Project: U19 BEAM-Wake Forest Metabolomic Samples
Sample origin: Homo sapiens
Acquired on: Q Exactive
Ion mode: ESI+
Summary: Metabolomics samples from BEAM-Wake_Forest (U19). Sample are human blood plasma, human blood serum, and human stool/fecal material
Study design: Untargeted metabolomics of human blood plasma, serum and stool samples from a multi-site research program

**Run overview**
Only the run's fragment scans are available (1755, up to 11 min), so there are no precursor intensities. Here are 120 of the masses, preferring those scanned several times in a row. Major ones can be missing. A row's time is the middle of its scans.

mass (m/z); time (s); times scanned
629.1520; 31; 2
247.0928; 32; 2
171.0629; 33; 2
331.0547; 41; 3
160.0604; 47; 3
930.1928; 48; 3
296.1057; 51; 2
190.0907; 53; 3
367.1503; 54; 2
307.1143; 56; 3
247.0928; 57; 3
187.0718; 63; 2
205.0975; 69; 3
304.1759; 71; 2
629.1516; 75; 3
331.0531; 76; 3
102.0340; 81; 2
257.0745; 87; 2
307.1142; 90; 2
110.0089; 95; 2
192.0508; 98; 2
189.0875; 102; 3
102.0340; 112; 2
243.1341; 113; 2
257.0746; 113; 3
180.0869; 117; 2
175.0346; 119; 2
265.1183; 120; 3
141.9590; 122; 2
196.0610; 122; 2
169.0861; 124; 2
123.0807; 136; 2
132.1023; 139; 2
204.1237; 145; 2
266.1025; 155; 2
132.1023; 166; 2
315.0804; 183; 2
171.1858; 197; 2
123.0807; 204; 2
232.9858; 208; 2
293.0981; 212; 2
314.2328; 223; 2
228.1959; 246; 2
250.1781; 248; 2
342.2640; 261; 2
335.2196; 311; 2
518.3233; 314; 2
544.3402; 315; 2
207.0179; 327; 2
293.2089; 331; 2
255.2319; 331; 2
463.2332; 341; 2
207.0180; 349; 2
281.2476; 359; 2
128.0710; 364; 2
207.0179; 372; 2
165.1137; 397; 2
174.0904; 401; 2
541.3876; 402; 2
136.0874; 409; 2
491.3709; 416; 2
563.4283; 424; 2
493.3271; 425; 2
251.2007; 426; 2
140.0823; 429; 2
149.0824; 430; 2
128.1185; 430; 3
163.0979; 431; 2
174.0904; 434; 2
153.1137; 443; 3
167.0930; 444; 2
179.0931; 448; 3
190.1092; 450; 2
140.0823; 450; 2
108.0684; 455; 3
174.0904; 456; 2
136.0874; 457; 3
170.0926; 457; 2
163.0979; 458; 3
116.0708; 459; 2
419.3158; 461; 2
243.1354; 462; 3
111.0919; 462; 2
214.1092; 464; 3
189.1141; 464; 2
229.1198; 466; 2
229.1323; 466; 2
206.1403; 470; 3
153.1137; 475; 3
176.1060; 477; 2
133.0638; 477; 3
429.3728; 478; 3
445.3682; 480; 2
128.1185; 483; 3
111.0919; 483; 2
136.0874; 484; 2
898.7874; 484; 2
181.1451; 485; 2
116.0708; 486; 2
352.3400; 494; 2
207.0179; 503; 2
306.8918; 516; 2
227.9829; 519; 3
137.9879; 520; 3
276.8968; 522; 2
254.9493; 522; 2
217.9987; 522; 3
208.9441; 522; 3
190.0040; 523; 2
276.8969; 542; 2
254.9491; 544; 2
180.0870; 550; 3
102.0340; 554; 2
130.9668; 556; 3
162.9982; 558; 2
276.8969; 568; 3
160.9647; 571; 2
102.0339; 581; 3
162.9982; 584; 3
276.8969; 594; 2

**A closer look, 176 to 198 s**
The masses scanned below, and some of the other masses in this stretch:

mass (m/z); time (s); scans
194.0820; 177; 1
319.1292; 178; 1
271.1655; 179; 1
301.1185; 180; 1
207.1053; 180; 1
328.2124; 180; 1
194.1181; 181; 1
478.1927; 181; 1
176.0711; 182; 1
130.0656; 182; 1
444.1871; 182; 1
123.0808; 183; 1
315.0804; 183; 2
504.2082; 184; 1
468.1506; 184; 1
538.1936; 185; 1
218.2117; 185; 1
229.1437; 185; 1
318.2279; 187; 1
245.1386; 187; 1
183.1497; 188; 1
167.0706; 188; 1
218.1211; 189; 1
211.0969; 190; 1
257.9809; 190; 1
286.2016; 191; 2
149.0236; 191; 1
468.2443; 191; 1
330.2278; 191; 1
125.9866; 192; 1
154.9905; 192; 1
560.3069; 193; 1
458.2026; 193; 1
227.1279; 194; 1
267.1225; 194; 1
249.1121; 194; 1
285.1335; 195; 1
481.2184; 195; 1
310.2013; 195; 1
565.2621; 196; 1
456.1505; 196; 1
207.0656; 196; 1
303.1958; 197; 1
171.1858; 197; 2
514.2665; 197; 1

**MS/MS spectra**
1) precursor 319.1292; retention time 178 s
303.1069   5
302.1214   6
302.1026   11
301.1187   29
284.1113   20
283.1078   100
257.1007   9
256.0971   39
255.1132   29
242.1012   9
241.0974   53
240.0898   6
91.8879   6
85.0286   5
Assigned product ions: 283.1078 C16H15N2O3+, 241.0974 C14H13N2O2+. C16H19N2O5+; most likely C16H18N2O5 as [M+H]+. No structure assigned.
Structure candidates for C16H18N2O5 [M+H]+, most likely first:
- 0.19 C=CC1=C(C)C(=O)NC1(O)C=C1NC(=O)C(CCC(=O)O)=C1C
- 0.08 C=CC1=C(C)C(=O)NC1=CC1(O)NC(=O)C(CCC(=O)O)=C1C
- 0.06 C=CC1=C(C)C(O)(C=C2NC(=O)C(CCC(=O)O)=C2C)NC1=O
- 0.67 other

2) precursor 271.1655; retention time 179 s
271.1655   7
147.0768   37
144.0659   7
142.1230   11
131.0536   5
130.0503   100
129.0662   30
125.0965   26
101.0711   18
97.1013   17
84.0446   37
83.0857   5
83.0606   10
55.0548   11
Assigned product ions: 147.0768 C5H11N2O3+, 130.0503 C5H8NO3+, 129.0662 C5H9N2O2+, 125.0965 C8H13O+, 101.0711 C4H9N2O+, 84.0446 C4H6NO+. C13H23N2O4+; most likely C13H22N2O4 as [M+H]+. No structure assigned. Likely class: Carboxylic acids and derivatives.

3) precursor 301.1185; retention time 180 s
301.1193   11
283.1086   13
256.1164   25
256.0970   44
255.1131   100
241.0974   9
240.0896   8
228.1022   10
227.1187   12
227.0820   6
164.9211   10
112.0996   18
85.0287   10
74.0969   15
Elutes with scan 1, and together they fit one molecule, C16H18N2O5, as [M+H]+ there and [M+H-H2O]+ here. The ion is then C16H17N2O4+.

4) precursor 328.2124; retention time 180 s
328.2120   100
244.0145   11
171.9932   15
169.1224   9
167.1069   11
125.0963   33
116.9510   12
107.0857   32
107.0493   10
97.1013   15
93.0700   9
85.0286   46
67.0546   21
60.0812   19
Assigned ions: 125.0963 C8H13O+, 107.0857 C8H11+, 85.0286 C4H5O2+, 67.0546 C5H7+. Fragments are those of a acylcarnitine. Mass fits CAR 10:2;O, C17H29NO5, as [M+H]+.

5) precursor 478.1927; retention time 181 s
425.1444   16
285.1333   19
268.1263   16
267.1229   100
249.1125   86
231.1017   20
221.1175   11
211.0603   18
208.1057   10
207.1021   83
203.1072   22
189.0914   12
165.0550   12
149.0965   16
Assigned ions: 267.1229 C14H19O5+, 249.1125 C14H17O4+, 207.1021 C12H15O3+. C20H32NO12+; most likely C20H28O12 as [M+NH4]+. No structure assigned.

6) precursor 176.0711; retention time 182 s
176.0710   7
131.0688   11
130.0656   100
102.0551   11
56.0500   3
C10H10NO2+; most likely C10H9NO2 as [M+H]+. No structure assigned.
Structure candidates for C10H9NO2 [M+H]+, most likely first:
- 0.27 Indole-3-acetic acid, O=C(O)Cc1c[nH]c2ccccc12
- 0.73 other

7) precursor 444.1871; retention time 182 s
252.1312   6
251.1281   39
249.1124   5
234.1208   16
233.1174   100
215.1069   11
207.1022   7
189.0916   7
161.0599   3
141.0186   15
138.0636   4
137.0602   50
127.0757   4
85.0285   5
Fragments: 233.1174 C14H17O3+, 137.0602 C8H9O2+. C20H30NO10+; most likely C20H26O10 as [M+NH4]+. No structure assigned. Likely class: Organooxygen compounds.
Structure candidates for C20H26O10 [M+NH4]+, most likely first:
- 0.13 delta-CEHC glucuronide, Cc1cc(OC2OC(C(=O)O)C(O)C(O)C2O)cc2c1OC(C)(CCC(=O)O)CC2
- 0.87 other

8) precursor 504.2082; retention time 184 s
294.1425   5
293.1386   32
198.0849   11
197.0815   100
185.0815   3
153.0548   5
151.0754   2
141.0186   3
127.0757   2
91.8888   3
Fragments: 293.1386 C16H21O5+, 197.0815 C10H13O4+. C22H34NO12+; most likely C22H30O12 as [M+NH4]+. No structure assigned.

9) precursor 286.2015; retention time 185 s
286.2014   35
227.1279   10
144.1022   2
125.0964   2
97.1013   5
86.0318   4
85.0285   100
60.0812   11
Assigned product ions: 227.1279 C12H19O4+, 85.0285 C4H5O2+, 60.0812 C3H10N+. The ion is C15H28NO4+. Likely class: Fatty Acyls.

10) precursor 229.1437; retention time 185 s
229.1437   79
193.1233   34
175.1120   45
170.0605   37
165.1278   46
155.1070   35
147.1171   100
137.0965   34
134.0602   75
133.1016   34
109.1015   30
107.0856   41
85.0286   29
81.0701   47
C12H21O4+; most likely C12H20O4 as [M+H]+. No structure assigned.
Structure candidates for C12H20O4 [M+H]+, most likely first:
- 0.07 CC=CC(O)CC1OC(=O)C(C)C(O)C1C
- 0.03 CC1CCCCCC(O)C(O)C=CC(=O)O1
- 0.90 other

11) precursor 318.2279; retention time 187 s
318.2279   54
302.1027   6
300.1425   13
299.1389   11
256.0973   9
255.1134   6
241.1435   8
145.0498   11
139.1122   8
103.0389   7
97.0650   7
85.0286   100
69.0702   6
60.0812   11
Level 3: CAR 9:0;O | C16H31NO5 | [M+H]+.

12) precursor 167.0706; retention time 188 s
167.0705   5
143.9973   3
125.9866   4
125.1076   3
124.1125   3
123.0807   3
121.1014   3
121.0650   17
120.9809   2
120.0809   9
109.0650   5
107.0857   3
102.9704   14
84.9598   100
Peaks explained: 121.0650 C8H9O+, 109.0650 C7H9O+. C9H11O3+; most likely C9H10O3 as [M+H]+. No structure assigned. Some main peaks are unassigned, so the spectrum may be mixed.

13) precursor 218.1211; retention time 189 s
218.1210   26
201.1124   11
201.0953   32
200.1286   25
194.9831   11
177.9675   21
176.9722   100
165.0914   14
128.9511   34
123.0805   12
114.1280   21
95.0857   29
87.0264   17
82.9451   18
The ion is C10H20NO2S+. A better scan would help confirm this. Some main peaks are unassigned, so the spectrum may be mixed.

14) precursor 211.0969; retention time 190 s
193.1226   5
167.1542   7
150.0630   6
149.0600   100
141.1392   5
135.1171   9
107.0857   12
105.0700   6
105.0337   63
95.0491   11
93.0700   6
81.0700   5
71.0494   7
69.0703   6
Assigned ions: 149.0600 C9H9O2+, 107.0857 C8H11+, 105.0337 C7H5O+, 95.0491 C6H7O+. C11H15O4+; most likely C11H14O4 as [M+H]+. No structure assigned. Likely class: Benzene and substituted derivatives.
Structure candidates for C11H14O4 [M+H]+, most likely first:
- 0.21 2-(2-Hydroxyethoxy)ethyl benzoate, O=C(OCCOCCO)c1ccccc1
- 0.79 other

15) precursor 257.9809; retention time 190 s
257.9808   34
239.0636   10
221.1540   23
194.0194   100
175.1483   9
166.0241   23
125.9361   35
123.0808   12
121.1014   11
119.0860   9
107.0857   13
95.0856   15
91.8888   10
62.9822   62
Unknown.

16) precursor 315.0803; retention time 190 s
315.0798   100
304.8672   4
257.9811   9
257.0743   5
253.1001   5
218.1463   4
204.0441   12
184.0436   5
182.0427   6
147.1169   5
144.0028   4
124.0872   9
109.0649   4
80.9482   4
Ion formula probably C10H16N2NaO8+. A better scan would help confirm this.

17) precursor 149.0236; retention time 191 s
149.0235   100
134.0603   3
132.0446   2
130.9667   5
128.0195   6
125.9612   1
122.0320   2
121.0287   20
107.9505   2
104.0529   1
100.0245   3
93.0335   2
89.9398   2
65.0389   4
Fragments: 121.0287 C7H5O2+, 93.0335 C6H5O+, 65.0389 C5H5+. The ion is C8H5O3+.

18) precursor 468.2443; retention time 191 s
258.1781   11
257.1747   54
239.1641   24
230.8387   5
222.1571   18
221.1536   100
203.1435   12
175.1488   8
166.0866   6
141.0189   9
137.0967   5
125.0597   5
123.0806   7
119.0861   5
Peaks explained: 257.1747 C14H25O4+, 239.1641 C14H23O3+, 221.1536 C14H21O2+, 203.1435 C14H19O+, 175.1488 C13H19+, 141.0189 C6H5O4+. C20H38NO11+; most likely C20H34O11 as [M+NH4]+. No structure assigned. Likely class: Fatty Acyls.

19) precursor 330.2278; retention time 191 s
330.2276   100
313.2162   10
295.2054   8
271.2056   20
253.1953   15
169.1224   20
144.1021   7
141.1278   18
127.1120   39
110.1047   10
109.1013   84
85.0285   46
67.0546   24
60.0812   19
Peaks explained: 109.1013 C8H13+, 85.0285 C4H5O2+. Lipid: CAR 10:1;O (C17H31NO5, [M+H]+).

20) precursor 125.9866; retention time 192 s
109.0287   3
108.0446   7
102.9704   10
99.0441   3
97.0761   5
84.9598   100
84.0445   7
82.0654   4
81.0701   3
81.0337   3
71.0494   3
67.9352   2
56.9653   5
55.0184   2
Reads as calcium adduct ion (CaC3H4NO2+).

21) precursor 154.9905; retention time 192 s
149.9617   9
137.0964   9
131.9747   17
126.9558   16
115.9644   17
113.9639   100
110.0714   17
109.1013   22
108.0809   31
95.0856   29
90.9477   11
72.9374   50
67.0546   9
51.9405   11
Reads as iron adduct ion (FeC4H7N2O+).

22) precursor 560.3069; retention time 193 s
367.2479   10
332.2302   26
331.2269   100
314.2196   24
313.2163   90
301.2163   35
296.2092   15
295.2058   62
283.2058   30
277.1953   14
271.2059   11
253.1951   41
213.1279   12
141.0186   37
Peaks explained: 331.2269 C21H31O3+, 301.2163 C20H29O2+, 295.2058 C21H27O+, 283.2058 C20H27O+, 253.1951 C19H25+, 141.0186 C6H5O4+. C27H46NO11+; most likely C27H42O11 as [M+NH4]+. No structure assigned. Likely class: Steroids and steroid derivatives.
Structure candidates for C27H42O11 [M+NH4]+, most likely first:
- 0.12 CC12CCC(OC3OC(C(=O)O)C(O)C(O)C3O)CC1CCC1C2C(O)CC2(C)C1CCC2(O)C(=O)CO
- 0.09 Cortolone-3-glucuronide, CC12CC(OC3OC(C(=O)O)C(O)C(O)C3O)CCC1CCC1C2C(=O)CC2(C)C1CCC2(O)C(O)CO
- 0.79 other

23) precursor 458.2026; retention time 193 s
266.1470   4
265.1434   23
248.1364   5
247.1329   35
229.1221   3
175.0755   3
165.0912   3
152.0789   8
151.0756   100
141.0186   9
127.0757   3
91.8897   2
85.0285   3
Fragment formulas: 247.1329 C15H19O3+, 151.0756 C9H11O2+. C21H32NO10+; most likely C21H28O10 as [M+NH4]+. No structure assigned. Likely class: Organooxygen compounds.
Structure candidates for C21H28O10 [M+NH4]+, most likely first:
- 0.45 gamma-CEHC glucuronide, Cc1c(OC2OC(C(=O)O)C(O)C(O)C2O)cc2c(c1C)OC(C)(CCC(=O)O)CC2
- 0.55 other

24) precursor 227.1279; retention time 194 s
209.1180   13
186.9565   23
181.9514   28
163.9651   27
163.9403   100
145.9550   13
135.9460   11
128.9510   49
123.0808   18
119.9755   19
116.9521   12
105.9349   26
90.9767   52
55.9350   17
The ion is C12H19O4+. A better scan would help confirm this. Some main peaks are unassigned, so the spectrum may be mixed.

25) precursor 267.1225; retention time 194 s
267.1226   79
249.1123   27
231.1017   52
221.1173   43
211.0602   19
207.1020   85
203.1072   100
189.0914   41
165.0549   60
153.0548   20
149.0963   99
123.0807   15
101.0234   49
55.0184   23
Peaks explained: 231.1017 C14H15O3+, 207.1020 C12H15O3+, 203.1072 C13H15O2+, 165.0549 C9H9O3+, 149.0963 C10H13O+, 101.0234 C4H5O3+. Ion formula probably C14H19O5+.

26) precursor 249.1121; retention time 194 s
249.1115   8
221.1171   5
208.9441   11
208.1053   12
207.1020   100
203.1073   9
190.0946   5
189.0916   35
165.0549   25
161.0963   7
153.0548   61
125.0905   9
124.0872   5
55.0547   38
Assigned product ions: 207.1020 C12H15O3+, 189.0916 C12H13O2+, 153.0548 C8H9O3+, 55.0547 C4H7+. The ion is C14H17O4+.

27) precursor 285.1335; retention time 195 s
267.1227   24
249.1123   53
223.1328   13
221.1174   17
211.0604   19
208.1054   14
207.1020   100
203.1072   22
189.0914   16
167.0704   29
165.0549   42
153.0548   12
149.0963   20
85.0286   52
Peaks explained: 267.1227 C14H19O5+, 249.1123 C14H17O4+, 207.1020 C12H15O3+, 167.0704 C9H11O3+, 165.0549 C9H9O3+, 85.0286 C4H5O2+. C14H21O6+; most likely C14H20O6 as [M+H]+. No structure assigned.
Structure candidates for C14H20O6 [M+H]+, most likely first:
- 0.21 Cc1c(CCCC(C)O)oc(CCC(=O)O)c1C(=O)O
- 0.79 other

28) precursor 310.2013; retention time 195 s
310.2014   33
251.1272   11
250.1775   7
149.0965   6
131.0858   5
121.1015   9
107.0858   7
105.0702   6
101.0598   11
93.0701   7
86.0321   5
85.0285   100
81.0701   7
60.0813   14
Peaks explained: 85.0285 C4H5O2+, 60.0813 C3H10N+. CAR 10:3, C17H27NO4, [M+H]+; acylcarnitine by its class-specific fragments.

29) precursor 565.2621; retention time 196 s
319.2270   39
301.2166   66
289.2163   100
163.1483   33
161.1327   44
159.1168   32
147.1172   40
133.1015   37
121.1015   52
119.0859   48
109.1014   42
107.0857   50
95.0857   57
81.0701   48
Elutes with scan 22, and together they fit one molecule, C27H42O11, as [M+NH4]+ there and [M+Na]+ here. The ion is then C27H42NaO11+.

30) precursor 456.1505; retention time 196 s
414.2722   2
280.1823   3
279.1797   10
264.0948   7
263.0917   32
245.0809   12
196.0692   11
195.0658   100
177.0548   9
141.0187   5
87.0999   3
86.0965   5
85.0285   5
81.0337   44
C20H26NO11+; most likely C20H22O11 as [M+NH4]+. No structure assigned. Likely class: Organooxygen compounds.

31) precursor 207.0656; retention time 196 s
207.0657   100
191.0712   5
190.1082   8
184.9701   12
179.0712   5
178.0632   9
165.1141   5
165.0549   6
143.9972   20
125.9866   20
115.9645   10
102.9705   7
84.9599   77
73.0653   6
Reads as calcium adduct ion (CaC5H15N2O4+).

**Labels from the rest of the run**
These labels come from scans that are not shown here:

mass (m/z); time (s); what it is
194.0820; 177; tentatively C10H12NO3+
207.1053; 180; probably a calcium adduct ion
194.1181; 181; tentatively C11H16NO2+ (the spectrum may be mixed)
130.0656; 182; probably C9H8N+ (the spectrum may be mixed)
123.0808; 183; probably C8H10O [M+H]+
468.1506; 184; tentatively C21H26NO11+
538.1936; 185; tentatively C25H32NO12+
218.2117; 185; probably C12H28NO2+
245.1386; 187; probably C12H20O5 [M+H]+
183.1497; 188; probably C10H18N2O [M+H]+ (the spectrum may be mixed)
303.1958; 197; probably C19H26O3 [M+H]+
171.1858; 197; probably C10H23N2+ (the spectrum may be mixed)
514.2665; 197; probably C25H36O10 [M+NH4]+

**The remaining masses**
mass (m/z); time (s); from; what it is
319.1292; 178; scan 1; probably C16H18N2O5 [M+H]+
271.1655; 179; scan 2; probably C13H22N2O4 [M+H]+
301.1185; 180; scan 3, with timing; probably [M+H-H2O]+ of the molecule that gives 319.1292 (C16H18N2O5)
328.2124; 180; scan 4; CAR 10:2;O, C17H29NO5 [M+H]+
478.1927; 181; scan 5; probably C20H28O12 [M+NH4]+
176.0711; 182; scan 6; probably C10H9NO2 [M+H]+
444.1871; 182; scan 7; probably C20H26O10 [M+NH4]+
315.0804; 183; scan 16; tentatively C10H16N2NaO8+
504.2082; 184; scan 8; probably C22H30O12 [M+NH4]+
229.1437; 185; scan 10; probably C12H20O4 [M+H]+
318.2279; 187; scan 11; CAR 9:0;O, C16H31NO5 [M+H]+
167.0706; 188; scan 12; probably C9H10O3 [M+H]+ (the spectrum may be mixed)
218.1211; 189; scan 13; probably C10H20NO2S+ (the spectrum may be mixed)
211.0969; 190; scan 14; probably C11H14O4 [M+H]+
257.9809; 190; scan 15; not assigned
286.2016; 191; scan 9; C15H28NO4+
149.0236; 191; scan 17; C8H5O3+
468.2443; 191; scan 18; probably C20H34O11 [M+NH4]+
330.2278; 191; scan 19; CAR 10:1;O, C17H31NO5 [M+H]+
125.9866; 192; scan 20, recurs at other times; probably a calcium adduct ion (perhaps background, or a peak's tail)
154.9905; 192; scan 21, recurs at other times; probably an iron adduct ion (perhaps background, or a peak's tail)
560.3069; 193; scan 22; probably C27H42O11 [M+NH4]+
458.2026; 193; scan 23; probably C21H28O10 [M+NH4]+
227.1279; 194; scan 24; probably C12H19O4+ (the spectrum may be mixed)
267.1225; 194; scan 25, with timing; probably [M+H-H2O]+ of the molecule that gives 285.1335 (C14H20O6)
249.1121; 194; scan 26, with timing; probably [M+H-2H2O]+ of the molecule that gives 285.1335 (C14H20O6)
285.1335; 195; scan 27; probably C14H20O6 [M+H]+
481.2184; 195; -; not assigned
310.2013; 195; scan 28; CAR 10:3, C17H27NO4 [M+H]+
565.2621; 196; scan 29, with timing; probably [M+Na]+ of the molecule that gives 560.3069 (C27H42O11)
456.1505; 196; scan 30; probably C20H22O11 [M+NH4]+
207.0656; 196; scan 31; probably a calcium adduct ion

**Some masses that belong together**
- At 178 s, 2 masses probably come from one molecule, C16H18N2O5: 319.1292 [M+H]+ and 301.1185 [M+H-H2O]+.
- At 193 s, 2 masses probably come from one molecule, C27H42O11: 560.3069 [M+NH4]+ and 565.2621 [M+Na]+.
- At 195 s, 3 masses probably come from one molecule, C14H20O6: 285.1335 [M+H]+, 267.1225 [M+H-H2O]+ and 249.1121 [M+H-2H2O]+.